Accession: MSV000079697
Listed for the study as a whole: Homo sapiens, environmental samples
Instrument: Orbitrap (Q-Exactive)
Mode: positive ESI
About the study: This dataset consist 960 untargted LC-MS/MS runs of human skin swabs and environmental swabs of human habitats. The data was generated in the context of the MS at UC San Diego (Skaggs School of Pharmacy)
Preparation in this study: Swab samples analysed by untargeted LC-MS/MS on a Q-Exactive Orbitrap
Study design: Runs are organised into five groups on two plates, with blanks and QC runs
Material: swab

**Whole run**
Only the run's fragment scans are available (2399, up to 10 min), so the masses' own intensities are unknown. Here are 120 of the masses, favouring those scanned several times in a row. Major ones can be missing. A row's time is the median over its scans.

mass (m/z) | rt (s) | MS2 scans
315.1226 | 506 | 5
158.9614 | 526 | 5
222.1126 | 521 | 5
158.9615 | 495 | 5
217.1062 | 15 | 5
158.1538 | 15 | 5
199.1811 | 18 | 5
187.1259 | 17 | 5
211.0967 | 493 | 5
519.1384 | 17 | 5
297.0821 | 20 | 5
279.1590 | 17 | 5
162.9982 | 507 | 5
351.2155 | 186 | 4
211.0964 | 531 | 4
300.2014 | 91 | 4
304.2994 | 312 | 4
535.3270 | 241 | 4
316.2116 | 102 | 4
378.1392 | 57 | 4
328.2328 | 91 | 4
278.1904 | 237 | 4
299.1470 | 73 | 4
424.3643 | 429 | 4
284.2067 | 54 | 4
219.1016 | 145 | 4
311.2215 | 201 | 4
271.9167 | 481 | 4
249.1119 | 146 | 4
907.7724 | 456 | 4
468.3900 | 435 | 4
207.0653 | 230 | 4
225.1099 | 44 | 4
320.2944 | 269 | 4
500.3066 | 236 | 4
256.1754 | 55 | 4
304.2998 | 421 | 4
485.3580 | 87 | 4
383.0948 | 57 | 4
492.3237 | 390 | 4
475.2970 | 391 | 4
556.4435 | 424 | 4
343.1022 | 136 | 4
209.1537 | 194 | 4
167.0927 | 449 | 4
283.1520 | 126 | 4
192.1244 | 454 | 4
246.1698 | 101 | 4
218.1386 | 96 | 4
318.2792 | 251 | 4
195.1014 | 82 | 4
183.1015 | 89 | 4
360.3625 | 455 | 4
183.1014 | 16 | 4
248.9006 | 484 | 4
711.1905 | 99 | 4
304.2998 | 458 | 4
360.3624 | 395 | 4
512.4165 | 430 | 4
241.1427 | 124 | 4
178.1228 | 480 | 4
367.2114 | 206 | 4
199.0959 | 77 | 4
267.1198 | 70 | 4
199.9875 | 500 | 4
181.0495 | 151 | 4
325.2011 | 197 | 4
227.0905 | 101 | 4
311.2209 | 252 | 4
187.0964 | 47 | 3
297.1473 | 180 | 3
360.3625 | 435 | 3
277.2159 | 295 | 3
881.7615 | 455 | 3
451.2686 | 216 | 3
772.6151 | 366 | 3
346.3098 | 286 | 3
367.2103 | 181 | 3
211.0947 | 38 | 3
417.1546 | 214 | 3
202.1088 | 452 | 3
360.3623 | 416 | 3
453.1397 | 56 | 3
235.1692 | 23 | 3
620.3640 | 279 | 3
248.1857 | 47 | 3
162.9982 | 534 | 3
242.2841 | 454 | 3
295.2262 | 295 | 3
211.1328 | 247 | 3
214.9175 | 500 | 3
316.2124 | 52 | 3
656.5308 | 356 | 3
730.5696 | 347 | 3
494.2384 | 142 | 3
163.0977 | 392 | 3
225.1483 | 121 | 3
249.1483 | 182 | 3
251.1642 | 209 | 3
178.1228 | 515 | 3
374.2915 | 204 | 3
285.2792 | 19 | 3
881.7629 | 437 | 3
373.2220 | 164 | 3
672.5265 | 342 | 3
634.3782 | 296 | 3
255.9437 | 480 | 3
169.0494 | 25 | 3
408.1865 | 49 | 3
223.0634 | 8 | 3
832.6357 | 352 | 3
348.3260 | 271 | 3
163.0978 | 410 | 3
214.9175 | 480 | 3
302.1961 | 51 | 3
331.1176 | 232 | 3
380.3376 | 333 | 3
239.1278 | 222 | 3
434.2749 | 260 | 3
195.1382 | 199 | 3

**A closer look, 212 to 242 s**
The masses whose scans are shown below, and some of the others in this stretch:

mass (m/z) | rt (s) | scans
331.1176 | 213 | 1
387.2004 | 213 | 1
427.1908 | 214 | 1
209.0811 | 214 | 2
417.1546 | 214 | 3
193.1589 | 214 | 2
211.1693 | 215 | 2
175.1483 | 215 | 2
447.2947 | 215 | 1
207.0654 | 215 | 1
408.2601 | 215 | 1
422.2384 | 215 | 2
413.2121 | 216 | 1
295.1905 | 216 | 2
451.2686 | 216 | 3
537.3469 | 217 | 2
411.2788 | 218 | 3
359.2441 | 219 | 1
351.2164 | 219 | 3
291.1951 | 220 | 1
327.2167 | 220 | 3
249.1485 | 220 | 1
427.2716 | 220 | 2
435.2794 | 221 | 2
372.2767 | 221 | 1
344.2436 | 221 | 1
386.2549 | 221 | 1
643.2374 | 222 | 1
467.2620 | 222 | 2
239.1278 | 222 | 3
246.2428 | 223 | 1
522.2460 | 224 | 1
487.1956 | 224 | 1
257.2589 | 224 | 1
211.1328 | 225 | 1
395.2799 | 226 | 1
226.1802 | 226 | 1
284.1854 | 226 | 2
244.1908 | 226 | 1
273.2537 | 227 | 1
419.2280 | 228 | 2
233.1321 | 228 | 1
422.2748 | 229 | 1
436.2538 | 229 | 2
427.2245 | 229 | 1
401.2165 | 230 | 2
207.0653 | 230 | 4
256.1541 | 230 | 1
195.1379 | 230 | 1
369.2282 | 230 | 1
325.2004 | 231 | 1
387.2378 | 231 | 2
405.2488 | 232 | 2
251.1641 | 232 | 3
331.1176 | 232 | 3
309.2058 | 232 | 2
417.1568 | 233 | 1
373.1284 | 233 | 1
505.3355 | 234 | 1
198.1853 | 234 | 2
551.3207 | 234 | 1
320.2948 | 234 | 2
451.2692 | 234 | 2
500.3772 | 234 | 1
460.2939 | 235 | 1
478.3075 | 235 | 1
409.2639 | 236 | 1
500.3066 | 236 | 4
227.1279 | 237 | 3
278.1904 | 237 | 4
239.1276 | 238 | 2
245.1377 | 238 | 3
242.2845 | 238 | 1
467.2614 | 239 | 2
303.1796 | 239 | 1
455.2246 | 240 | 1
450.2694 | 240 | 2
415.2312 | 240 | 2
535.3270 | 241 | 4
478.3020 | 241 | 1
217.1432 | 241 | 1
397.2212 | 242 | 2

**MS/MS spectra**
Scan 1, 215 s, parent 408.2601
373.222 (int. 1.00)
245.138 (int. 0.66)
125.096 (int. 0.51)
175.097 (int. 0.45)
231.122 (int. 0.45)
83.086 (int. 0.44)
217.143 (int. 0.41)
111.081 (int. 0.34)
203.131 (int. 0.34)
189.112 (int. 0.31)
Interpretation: Ion formula C19H38NO8+; adduct and structure open.
Peak formulas, by exact mass:
  83.086 C6H11+
  111.081 C7H11O+
  125.096 C8H13O+
  175.097 C8H15O4+
  189.112 C9H17O4+
  203.131 C13H17NO+•
  217.143 C11H21O4+
  231.122 C11H19O5+
  245.138 C12H21O5+
  373.222 C19H33O7+

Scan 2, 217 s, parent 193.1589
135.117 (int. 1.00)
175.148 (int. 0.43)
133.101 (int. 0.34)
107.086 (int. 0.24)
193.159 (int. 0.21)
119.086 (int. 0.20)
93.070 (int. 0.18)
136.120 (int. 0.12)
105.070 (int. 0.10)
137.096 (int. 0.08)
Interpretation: Ion C13H21O+, likely [M+H]+ of C13H20O; structure open.
Peak formulas, by exact mass:
  93.070 C7H9+
  105.070 C8H9+
  107.086 C8H11+
  119.086 C9H11+
  133.101 C10H13+
  135.117 C10H15+
  137.096 C9H13O+
  175.148 C13H19+
  193.159 C13H21O+ (precursor)
Candidates for C13H20O [M+H]+, with the chance of each:
  0.10 Ionone, CC(=O)C=CC1C(C)=CCCC1(C)C
  0.05 1-(3-methyl-6-prop-1-en-2-ylcyclohex-2-en-1-yl)propan-2-one, C=C(C)C1CCC(C)=CC1CC(C)=O
  0.04 pseudoionone, CC(=O)C=CC=C(C)CCC=C(C)C
  0.81 not listed

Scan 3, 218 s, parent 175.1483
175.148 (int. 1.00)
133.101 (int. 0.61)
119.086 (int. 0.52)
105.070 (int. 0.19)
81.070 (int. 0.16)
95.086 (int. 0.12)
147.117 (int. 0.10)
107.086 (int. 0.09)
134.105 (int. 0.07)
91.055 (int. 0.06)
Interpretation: Appears at about the same time as scan 2, and together they fit one molecule, C13H20O, as [M+H]+ there and [M+H-H2O]+ here. That would make the ion C13H19+.
Peak formulas, by exact mass:
  81.070 C6H9+
  91.055 C7H7+
  95.086 C7H11+
  105.070 C8H9+
  107.086 C8H11+
  119.086 C9H11+
  133.101 C10H13+
  147.117 C11H15+
  175.148 C13H19+ (precursor)

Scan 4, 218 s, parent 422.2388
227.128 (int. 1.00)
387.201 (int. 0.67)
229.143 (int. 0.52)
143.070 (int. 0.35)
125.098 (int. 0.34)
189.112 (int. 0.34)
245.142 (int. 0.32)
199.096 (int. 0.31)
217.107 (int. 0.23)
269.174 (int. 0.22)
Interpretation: Ion formula probably C19H36NO9+.
Peak formulas, by exact mass:
  143.070 C7H11O3+
  189.112 C9H17O4+
  199.096 C10H15O4+
  217.107 C10H17O5+
  227.128 C12H19O4+
  229.143 C12H21O4+
  269.174 C15H25O4+
  387.201 C19H31O8+

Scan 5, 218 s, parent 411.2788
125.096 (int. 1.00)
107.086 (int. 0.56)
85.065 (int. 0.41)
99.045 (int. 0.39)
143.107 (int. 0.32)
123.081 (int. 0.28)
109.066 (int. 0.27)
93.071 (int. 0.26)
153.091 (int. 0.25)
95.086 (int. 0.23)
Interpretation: Fragments with one fitting formula: 143.107 C8H15O2+, 125.096 C8H13O+, 123.081 C8H11O+, 107.086 C8H11+, 99.045 C5H7O2+, 95.086 C7H11+, 85.065 C5H9O+.

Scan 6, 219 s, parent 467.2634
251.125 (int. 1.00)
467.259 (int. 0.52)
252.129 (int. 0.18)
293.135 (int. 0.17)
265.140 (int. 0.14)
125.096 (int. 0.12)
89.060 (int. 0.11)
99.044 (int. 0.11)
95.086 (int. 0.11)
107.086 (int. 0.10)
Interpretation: Fragments with one fitting formula: 125.096 C8H13O+, 107.086 C8H11+, 99.044 C5H7O2+, 95.086 C7H11+, 89.060 C4H9O2+.

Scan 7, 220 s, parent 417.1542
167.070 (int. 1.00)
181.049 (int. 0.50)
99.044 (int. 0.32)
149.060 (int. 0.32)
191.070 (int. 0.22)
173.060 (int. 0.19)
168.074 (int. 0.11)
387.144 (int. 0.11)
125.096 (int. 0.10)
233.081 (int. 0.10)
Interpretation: Ion formula C22H25O8+; adduct and structure open.
Peak formulas, by exact mass:
  99.044 C5H7O2+
  125.096 C8H13O+
  149.060 C9H9O2+
  167.070 C9H11O3+
  173.060 C11H9O2+
  181.049 C9H9O4+
  191.070 C11H11O3+
  233.081 C13H13O4+
  387.144 C21H23O7+

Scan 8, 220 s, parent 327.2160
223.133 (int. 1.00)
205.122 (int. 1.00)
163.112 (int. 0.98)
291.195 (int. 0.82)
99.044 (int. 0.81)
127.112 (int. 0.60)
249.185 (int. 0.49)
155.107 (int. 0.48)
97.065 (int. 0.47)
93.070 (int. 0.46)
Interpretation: Ion formula C18H31O5+; adduct and structure open.
Peak formulas, by exact mass:
  93.070 C7H9+
  97.065 C6H9O+
  99.044 C5H7O2+
  127.112 C8H15O+
  155.107 C9H15O2+
  163.112 C11H15O+
  223.133 C13H19O3+
  249.185 C16H25O2+
  291.195 C18H27O3+

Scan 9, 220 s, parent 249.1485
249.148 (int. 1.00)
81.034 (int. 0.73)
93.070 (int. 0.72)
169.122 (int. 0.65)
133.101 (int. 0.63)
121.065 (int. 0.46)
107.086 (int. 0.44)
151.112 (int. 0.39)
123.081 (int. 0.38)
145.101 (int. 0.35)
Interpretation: Ion formula C15H21O3+; adduct and structure open. Likely class: Prenol lipids.
Peak formulas, by exact mass:
  81.034 C5H5O+
  93.070 C7H9+
  107.086 C8H11+
  121.065 C8H9O+
  123.081 C8H11O+
  133.101 C10H13+
  145.101 C11H13+
  151.112 C10H15O+
  169.122 C10H17O2+
  249.148 C15H21O3+ (precursor)

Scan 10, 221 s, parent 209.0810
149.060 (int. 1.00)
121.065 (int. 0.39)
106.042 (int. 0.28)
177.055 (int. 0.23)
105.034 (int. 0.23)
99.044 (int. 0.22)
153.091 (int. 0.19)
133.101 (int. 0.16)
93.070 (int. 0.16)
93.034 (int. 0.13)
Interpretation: Ion formula C11H13O4+; adduct and structure open.
Peak formulas, by exact mass:
  93.034 C6H5O+
  93.070 C7H9+
  99.044 C5H7O2+
  105.034 C7H5O+
  106.042 C7H6O+•
  121.065 C8H9O+
  149.060 C9H9O2+
  153.091 C9H13O2+
  177.055 C10H9O3+

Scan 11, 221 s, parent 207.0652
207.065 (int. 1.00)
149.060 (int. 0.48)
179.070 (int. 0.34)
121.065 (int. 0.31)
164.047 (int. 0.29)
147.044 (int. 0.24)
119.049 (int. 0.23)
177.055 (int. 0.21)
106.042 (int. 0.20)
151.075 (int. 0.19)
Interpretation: Ion formula C11H11O4+; adduct and structure open.
Peak formulas, by exact mass:
  106.042 C7H6O+•
  119.049 C8H7O+
  121.065 C8H9O+
  147.044 C9H7O2+
  149.060 C9H9O2+
  151.075 C9H11O2+
  164.047 C9H8O3+•
  177.055 C10H9O3+
  179.070 C10H11O3+
  207.065 C11H11O4+ (precursor)

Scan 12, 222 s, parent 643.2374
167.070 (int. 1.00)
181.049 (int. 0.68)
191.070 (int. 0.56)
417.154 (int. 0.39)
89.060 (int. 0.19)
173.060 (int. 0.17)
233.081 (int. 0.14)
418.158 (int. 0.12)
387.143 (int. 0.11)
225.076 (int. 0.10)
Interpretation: Ion C33H39O13+, likely [M+H]+ of C33H38O13; structure open. Likely class: Furanoid lignans.
Peak formulas, by exact mass:
  89.060 C4H9O2+
  167.070 C9H11O3+
  173.060 C11H9O2+
  181.049 C9H9O4+
  191.070 C11H11O3+
  225.076 C11H13O5+
  233.081 C13H13O4+
  387.143 C21H23O7+
  417.154 C22H25O8+

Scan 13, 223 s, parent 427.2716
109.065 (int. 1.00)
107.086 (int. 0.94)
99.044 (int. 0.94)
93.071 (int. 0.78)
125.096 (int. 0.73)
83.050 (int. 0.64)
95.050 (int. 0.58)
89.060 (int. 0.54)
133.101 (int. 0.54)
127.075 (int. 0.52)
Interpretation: Fragments with one fitting formula: 133.101 C10H13+, 127.075 C7H11O2+, 125.096 C8H13O+, 109.065 C7H9O+, 107.086 C8H11+, 99.044 C5H7O2+, 95.050 C6H7O+, 89.060 C4H9O2+, 83.050 C5H7O+.

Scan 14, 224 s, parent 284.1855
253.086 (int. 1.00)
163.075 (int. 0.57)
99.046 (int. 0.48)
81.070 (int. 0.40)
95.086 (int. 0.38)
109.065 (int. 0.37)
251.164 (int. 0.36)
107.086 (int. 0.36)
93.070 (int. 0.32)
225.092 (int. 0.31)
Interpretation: Ion C15H26NO4+, likely [M+NH4]+ of C15H22O4; structure open.

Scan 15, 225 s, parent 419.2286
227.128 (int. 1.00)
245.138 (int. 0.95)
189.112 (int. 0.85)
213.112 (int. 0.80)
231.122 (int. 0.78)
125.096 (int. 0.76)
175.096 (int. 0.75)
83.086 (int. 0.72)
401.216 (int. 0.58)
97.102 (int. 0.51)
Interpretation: Ion formula probably C20H35O9+. This ion alone may not settle the call.
Peak formulas, by exact mass:
  83.086 C6H11+
  97.102 C7H13+
  125.096 C8H13O+
  175.096 C8H15O4+
  189.112 C9H17O4+
  213.112 C11H17O4+
  227.128 C12H19O4+
  231.122 C11H19O5+
  245.138 C12H21O5+
  401.216 C20H33O8+

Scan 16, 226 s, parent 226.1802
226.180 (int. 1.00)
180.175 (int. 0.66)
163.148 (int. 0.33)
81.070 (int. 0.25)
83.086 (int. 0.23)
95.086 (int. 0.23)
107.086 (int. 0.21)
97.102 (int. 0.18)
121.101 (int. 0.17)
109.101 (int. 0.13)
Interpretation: Level 3: related to the [M+H-H2O]+ ion of Brassylic acid, O=C(O)CCCCCCCCCCCC(=O)O, with +HN -O (-0.9840 Da). That gives C13H24NO2+. Probably O replaced by NH (such as acid to amide); the site is not known. The scaffold is a hypothesis.
Peak formulas, by exact mass:
  81.070 C6H9+
  83.086 C6H11+
  95.086 C7H11+
  97.102 C7H13+
  107.086 C8H11+
  109.101 C8H13+
  121.101 C9H13+
  163.148 C12H19+
  180.175 C12H22N+
  226.180 C13H24NO2+ (precursor)

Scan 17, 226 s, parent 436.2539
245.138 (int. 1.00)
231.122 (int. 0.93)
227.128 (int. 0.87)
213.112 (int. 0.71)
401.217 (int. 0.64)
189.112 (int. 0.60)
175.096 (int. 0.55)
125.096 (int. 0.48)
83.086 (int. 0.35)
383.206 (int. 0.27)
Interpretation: Ion formula probably C20H38NO9+.
Peak formulas, by exact mass:
  83.086 C6H11+
  125.096 C8H13O+
  175.096 C8H15O4+
  189.112 C9H17O4+
  213.112 C11H17O4+
  227.128 C12H19O4+
  231.122 C11H19O5+
  245.138 C12H21O5+
  383.206 C20H31O7+
  401.217 C20H33O8+

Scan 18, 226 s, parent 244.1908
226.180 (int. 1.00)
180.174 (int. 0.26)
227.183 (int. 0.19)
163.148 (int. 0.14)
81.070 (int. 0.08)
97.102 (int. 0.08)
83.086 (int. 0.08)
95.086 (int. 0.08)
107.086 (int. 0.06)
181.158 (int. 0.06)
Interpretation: Ion C13H26NO3+, likely [M+H]+ of C13H25NO3; structure open. Likely class: Fatty Acyls.
Peak formulas, by exact mass:
  81.070 C6H9+
  83.086 C6H11+
  95.086 C7H11+
  97.102 C7H13+
  107.086 C8H11+
  163.148 C12H19+
  180.174 C12H22N+
  181.158 C12H21O+
  226.180 C13H24NO2+
Candidates for C13H25NO3 [M+H]+, with the chance of each:
  0.21 13-amino-13-oxotridecanoic acid, NC(=O)CCCCCCCCCCCC(=O)O (in silico)
  0.79 not listed

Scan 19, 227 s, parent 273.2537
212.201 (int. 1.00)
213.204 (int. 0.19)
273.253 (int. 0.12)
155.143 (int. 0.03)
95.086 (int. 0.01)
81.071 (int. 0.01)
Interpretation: Ion formula C15H33N2O2+; adduct and structure open.
Peak formulas, by exact mass:
  212.201 C13H26NO+
  273.253 C15H33N2O2+ (precursor)

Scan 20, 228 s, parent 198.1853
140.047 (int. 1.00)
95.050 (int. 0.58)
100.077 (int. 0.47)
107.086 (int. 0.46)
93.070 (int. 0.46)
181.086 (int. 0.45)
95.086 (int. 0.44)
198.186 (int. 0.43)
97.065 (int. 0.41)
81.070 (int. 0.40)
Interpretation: Ion formula C12H24NO+; adduct and structure open. A better scan would help confirm this.

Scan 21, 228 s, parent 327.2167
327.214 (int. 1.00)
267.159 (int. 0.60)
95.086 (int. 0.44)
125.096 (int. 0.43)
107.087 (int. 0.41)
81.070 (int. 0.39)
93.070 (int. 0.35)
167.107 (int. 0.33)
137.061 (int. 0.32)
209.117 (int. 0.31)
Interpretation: Tentative formulas, best first: C18H31O5+ 0.71. If C18H31O5+: fragments: 267.159 C15H23O4+, 209.117 C12H17O3+, 167.107 C10H15O2+, 125.096 C8H13O+, 95.086 C7H11+, 93.070 C7H9+, 81.070 C6H9+. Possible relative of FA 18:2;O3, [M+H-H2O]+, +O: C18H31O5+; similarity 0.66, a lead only.

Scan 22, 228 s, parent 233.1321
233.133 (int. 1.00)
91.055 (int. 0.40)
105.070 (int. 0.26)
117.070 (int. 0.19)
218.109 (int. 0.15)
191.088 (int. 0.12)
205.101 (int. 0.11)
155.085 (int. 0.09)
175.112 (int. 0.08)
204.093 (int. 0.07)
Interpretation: Ion formula C18H17+; adduct and structure open.
Peak formulas, by exact mass:
  91.055 C7H7+
  105.070 C8H9+
  117.070 C9H9+
  155.085 C12H11+
  204.093 C16H12+•
  205.101 C16H13+
  218.109 C17H14+•
  233.133 C18H17+ (precursor)

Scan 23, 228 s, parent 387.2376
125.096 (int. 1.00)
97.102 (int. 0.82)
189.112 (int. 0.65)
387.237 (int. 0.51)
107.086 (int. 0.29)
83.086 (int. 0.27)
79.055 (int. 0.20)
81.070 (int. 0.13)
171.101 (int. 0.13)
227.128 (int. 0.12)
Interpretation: Ion formula C20H35O7+; adduct and structure open.
Peak formulas, by exact mass:
  79.055 C6H7+
  81.070 C6H9+
  83.086 C6H11+
  97.102 C7H13+
  107.086 C8H11+
  125.096 C8H13O+
  171.101 C9H15O3+
  189.112 C9H17O4+
  227.128 C12H19O4+
  387.237 C20H35O7+ (precursor)

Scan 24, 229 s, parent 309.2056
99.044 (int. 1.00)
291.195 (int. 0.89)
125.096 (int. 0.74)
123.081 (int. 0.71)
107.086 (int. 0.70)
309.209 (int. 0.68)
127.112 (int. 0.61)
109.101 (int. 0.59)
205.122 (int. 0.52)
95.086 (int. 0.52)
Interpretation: Precursor loses H2O to 291.195. Fragments with one fitting formula: 127.112 C8H15O+, 125.096 C8H13O+, 123.081 C8H11O+, 109.101 C8H13+, 107.086 C8H11+, 99.044 C5H7O2+, 95.086 C7H11+.

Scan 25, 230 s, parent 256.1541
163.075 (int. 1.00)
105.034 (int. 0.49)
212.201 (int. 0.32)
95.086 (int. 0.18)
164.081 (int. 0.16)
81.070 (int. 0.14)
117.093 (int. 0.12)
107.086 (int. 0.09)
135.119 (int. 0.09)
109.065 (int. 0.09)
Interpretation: Ion C13H22NO4+, likely [M+NH4]+ of C13H18O4; structure open. Likely class: Benzene and substituted derivatives.
Peak formulas, by exact mass:
  81.070 C6H9+
  95.086 C7H11+
  105.034 C7H5O+
  107.086 C8H11+
  109.065 C7H9O+
  163.075 C10H11O2+

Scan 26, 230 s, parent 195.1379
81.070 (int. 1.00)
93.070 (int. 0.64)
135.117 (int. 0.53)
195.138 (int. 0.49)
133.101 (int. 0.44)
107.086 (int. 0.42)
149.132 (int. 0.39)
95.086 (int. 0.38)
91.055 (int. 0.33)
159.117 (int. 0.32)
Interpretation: Ion formula C12H19O2+; adduct and structure open.
Peak formulas, by exact mass:
  81.070 C6H9+
  91.055 C7H7+
  93.070 C7H9+
  95.086 C7H11+
  107.086 C8H11+
  133.101 C10H13+
  135.117 C10H15+
  149.132 C11H17+
  159.117 C12H15+
  195.138 C12H19O2+ (precursor)

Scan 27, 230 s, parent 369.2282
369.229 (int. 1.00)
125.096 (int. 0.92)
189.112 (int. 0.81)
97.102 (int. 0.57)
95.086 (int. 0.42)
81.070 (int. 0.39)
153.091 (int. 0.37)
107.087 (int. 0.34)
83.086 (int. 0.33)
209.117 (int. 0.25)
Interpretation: Ion formula C20H33O6+; adduct and structure open.
Peak formulas, by exact mass:
  81.070 C6H9+
  83.086 C6H11+
  95.086 C7H11+
  97.102 C7H13+
  125.096 C8H13O+
  153.091 C9H13O2+
  189.112 C9H17O4+
  209.117 C12H17O3+
  369.229 C20H33O6+ (precursor)

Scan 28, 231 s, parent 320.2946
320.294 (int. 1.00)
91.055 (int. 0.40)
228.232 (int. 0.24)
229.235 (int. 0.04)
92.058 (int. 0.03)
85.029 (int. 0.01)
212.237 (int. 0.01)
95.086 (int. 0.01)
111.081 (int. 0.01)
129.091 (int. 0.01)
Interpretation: Ion C21H38NO+, likely [M]+ of C21H38NO; structure open. Likely class: Benzene and substituted derivatives.
Peak formulas, by exact mass:
  91.055 C7H7+
  228.232 C14H30NO+
  320.294 C21H38NO+ (precursor)
Candidates for C21H38NO [M]+, with the chance of each:
  0.48 benzyl-(12-hydroxydodecyl)-dimethylazanium, C[N+](C)(CCCCCCCCCCCCO)Cc1ccccc1
  0.12 benzyl-(2-hydroxydodecyl)-dimethylazanium, CCCCCCCCCCC(O)C[N+](C)(C)Cc1ccccc1
  0.10 benzyl-(11-hydroxydodecyl)-dimethylazanium, CC(O)CCCCCCCCCC[N+](C)(C)Cc1ccccc1
  0.30 not listed

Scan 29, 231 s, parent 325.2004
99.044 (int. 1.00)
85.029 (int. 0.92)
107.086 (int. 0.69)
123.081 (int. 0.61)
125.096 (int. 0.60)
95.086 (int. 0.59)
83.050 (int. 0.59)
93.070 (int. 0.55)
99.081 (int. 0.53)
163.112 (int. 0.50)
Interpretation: Ion C18H29O5+, likely [M+H]+ of C18H28O5; structure open.
Peak formulas, by exact mass:
  83.050 C5H7O+
  85.029 C4H5O2+
  93.070 C7H9+
  95.086 C7H11+
  99.044 C5H7O2+
  99.081 C6H11O+
  107.086 C8H11+
  123.081 C8H11O+
  125.096 C8H13O+
  163.112 C11H15O+
Candidates for C18H28O5 [M+H]+, with the chance of each:
  0.09 Hymeglusin, CC(=CC(=O)O)C=C(C)CC(C)CCCCC1OC(=O)C1CO
  0.05 CC12CC3OCCCC3OC1CC1OC3CCCOC3CC1O2
  0.86 not listed

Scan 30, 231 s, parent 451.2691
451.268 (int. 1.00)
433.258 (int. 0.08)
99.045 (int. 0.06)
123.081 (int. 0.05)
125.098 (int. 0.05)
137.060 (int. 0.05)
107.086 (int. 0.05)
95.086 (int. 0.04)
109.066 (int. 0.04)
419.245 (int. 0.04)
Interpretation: Precursor loses H2O to 433.258, CH4O to 419.245. Fragments with one fitting formula: 137.060 C8H9O2+, 123.081 C8H11O+, 107.086 C8H11+, 99.045 C5H7O2+, 95.086 C7H11+.

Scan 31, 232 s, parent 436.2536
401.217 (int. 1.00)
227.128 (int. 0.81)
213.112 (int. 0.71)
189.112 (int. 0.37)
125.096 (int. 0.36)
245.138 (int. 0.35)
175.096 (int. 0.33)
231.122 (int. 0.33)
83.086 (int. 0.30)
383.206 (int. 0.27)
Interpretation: Ion formula probably C20H38NO9+.
Peak formulas, by exact mass:
  83.086 C6H11+
  125.096 C8H13O+
  175.096 C8H15O4+
  189.112 C9H17O4+
  213.112 C11H17O4+
  227.128 C12H19O4+
  231.122 C11H19O5+
  245.138 C12H21O5+
  383.206 C20H31O7+
  401.217 C20H33O8+

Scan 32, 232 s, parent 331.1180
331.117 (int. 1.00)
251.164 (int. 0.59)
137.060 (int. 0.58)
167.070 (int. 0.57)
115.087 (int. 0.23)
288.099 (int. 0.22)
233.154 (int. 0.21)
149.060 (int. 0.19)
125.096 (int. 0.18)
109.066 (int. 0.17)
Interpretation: Ion formula C18H19O6+; adduct and structure open.
Peak formulas, by exact mass:
  125.096 C8H13O+
  137.060 C8H9O2+
  149.060 C9H9O2+
  167.070 C9H11O3+
  288.099 C16H16O5+•
  331.117 C18H19O6+ (precursor)

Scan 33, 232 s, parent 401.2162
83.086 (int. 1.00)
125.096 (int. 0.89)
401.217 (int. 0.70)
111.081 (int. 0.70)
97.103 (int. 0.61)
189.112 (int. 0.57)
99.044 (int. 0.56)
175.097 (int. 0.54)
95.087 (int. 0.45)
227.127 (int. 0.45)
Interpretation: [M+H]+ of C20H32O8; a weak lead is (AA-BD)2 cylic, O=C1CCCCC(=O)OCCCCOC(=O)CCCCC(=O)OCCCCO1 or something close to it. A better scan would help confirm this.
Peak formulas, by exact mass:
  83.086 C6H11+
  99.044 C5H7O2+
  111.081 C7H11O+
  125.096 C8H13O+
  175.097 C8H15O4+
  189.112 C9H17O4+
  227.127 C12H19O4+
  401.217 C20H33O8+ (precursor)
Candidates, with the chance of each:
  0.40 (AA-BD)2 cylic, O=C1CCCCC(=O)OCCCCOC(=O)CCCCC(=O)OCCCCO1 as [M+H]+
  0.03 (AA-BD)2 linear, O=C(O)CCCCC(=O)OCCCCOC(=O)CCCCC(=O)OCCCCO as [M+H-H2O]+
  0.57 not listed

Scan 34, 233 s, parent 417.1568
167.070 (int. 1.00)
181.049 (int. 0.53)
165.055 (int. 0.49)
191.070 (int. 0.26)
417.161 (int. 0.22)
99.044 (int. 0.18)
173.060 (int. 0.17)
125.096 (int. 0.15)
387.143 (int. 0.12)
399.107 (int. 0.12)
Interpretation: Fragments with one fitting formula: 125.096 C8H13O+, 99.044 C5H7O2+. Tentative formulas, best first: C21H26N2O5P+ 0.38.

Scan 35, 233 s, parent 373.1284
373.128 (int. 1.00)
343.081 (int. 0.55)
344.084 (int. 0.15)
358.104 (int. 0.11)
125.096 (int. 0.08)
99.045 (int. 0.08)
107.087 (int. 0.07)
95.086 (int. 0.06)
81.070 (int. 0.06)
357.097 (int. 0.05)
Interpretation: Ion formula probably C20H21O7+.
Peak formulas, by exact mass:
  81.070 C6H9+
  95.086 C7H11+
  125.096 C8H13O+
  343.081 C18H15O7+
  357.097 C19H17O7+
  358.104 C19H18O7+•
  373.128 C20H21O7+ (precursor)
Candidates for C20H20O7 [M+H]+, with the chance of each:
  0.21 Tangeritin, COc1ccc(-c2cc(=O)c3c(OC)c(OC)c(OC)c(OC)c3o2)cc1
  0.03 Auranetin, COc1ccc(-c2oc3c(OC)c(OC)c(OC)cc3c(=O)c2OC)cc1
  0.76 not listed

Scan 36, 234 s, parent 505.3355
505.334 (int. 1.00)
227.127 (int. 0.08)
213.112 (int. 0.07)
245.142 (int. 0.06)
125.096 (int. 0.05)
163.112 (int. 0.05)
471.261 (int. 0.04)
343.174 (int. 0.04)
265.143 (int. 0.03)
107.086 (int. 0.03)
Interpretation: [M+Na]+ of C24H50O9; a weak lead is PPG (8), CC(O)COC(C)COC(C)COC(C)COC(C)COC(C)COC(C)COC(C)CO or something close to it. Likely class: Organooxygen compounds. This ion alone may not settle the call.
Peak formulas, by exact mass:
  107.086 C8H11+
  125.096 C8H13O+
  163.112 C11H15O+
  213.112 C11H17O4+
  227.127 C12H19O4+
  265.143 C15H21O4+
  505.334 C24H50NaO9+ (precursor)

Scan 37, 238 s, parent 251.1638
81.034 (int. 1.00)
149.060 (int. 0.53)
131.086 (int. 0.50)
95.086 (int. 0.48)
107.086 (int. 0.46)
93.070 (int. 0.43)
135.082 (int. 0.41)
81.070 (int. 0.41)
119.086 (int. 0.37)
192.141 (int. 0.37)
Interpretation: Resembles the [M+H-H2O]+ spectrum of 5-hydroxyculmorin (CC1(C)C(O)CCC2(C)C3C(O)CC2(C)C(O)C31, m/z 237.1849); the precursor differs by +O -H2. Ion formula C15H23O3+. Treat the relationship as a lead only.
Peak formulas, by exact mass:
  81.034 C5H5O+
  81.070 C6H9+
  93.070 C7H9+
  95.086 C7H11+
  107.086 C8H11+
  119.086 C9H11+
  131.086 C10H11+
  149.060 C9H9O2+

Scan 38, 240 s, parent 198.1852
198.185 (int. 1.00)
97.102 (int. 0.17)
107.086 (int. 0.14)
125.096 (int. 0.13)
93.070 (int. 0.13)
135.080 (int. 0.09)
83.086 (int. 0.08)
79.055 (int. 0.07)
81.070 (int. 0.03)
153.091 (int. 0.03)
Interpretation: Ion formula C12H24NO+; adduct and structure open.
Peak formulas, by exact mass:
  79.055 C6H7+
  81.070 C6H9+
  83.086 C6H11+
  93.070 C7H9+
  97.102 C7H13+
  107.086 C8H11+
  125.096 C8H13O+
  198.185 C12H24NO+ (precursor)

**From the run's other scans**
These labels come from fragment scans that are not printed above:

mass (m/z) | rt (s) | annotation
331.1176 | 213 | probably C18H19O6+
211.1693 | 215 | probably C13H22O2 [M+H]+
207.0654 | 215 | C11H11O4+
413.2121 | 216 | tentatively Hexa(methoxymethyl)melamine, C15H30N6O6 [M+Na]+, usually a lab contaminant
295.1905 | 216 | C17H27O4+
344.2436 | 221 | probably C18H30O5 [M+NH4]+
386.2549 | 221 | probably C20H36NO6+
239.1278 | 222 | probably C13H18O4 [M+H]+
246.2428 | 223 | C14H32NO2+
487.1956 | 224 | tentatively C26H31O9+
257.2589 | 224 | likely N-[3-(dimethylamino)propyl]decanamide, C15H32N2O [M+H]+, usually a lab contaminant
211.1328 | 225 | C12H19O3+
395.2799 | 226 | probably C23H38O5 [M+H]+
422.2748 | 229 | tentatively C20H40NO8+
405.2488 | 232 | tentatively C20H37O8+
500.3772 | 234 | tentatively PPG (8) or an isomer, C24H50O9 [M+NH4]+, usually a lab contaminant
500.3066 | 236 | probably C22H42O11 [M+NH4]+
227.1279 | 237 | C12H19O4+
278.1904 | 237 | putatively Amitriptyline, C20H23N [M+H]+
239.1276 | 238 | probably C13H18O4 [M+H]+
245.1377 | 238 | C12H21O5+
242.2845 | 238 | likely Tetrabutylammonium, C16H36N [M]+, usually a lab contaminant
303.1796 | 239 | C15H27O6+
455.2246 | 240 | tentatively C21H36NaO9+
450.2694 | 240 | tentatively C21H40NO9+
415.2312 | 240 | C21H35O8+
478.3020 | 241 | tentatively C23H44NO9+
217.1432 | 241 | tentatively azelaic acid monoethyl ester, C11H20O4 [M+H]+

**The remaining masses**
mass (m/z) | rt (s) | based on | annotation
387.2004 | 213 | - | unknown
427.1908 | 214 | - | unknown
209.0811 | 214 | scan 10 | C11H13O4+
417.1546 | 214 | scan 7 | C22H25O8+
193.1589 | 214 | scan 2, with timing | probably [M+H-H2O]+ of the molecule that gives 211.1693 (C13H22O2)
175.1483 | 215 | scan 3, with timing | probably [M+H-2H2O]+ of the molecule that gives 211.1693 (C13H22O2)
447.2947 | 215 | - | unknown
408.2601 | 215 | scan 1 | C19H38NO8+
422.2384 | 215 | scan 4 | tentatively C19H36NO9+
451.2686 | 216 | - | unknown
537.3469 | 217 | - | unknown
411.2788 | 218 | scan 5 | unknown
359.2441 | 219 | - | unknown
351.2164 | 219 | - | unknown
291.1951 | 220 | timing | probably [M+H-2H2O]+ of the molecule that gives 344.2436 (C18H30O5)
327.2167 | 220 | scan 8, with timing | probably [M+H]+ of the molecule that gives 344.2436 (C18H30O5)
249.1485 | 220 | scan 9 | C15H21O3+
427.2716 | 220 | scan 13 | unknown
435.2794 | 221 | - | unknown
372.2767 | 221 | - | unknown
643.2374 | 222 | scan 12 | probably C33H38O13 [M+H]+
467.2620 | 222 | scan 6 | unknown
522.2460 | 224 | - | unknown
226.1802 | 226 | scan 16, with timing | probably [M+H-H2O]+ of the molecule that gives 244.1908 (C13H25NO3)
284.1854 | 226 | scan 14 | probably C15H22O4 [M+NH4]+
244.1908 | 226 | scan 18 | probably C13H25NO3 [M+H]+
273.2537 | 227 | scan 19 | C15H33N2O2+
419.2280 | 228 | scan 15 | tentatively C20H35O9+
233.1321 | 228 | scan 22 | C18H17+
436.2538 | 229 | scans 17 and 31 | tentatively C20H38NO9+
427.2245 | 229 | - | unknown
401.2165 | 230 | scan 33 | tentatively (AA-BD)2 cylic or an isomer, C20H32O8 [M+H]+, usually a lab contaminant
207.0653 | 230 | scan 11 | C11H11O4+
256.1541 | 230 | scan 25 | probably C13H18O4 [M+NH4]+
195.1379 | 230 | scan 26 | C12H19O2+
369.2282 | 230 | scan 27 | C20H33O6+
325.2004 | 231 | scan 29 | probably C18H28O5 [M+H]+
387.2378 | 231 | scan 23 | C20H35O7+
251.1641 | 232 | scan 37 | C15H23O3+
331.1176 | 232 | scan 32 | C18H19O6+
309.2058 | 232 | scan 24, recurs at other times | unknown (perhaps background, or a peak's tail)
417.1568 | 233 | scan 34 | unknown
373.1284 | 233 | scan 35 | tentatively C20H21O7+
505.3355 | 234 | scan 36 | tentatively PPG (8) or an isomer, C24H50O9 [M+Na]+, usually a lab contaminant
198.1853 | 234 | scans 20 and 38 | probably C12H24NO+
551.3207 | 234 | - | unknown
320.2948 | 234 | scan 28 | probably C21H38NO [M]+
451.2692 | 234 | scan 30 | unknown
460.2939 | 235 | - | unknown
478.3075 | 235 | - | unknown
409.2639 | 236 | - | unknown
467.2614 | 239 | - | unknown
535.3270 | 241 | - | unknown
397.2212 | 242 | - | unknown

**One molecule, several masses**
- At 215 s, 3 masses probably come from one molecule, C13H22O2: 211.1693 [M+H]+, 193.1589 [M+H-H2O]+ and 175.1483 [M+H-2H2O]+.
- At 221 s, 3 masses probably come from one molecule, C18H30O5: 344.2436 [M+NH4]+, 327.2167 [M+H]+ and 291.1951 [M+H-2H2O]+.
- At 226 s, 2 masses probably come from one molecule, C13H25NO3: 244.1908 [M+H]+ and 226.1802 [M+H-H2O]+.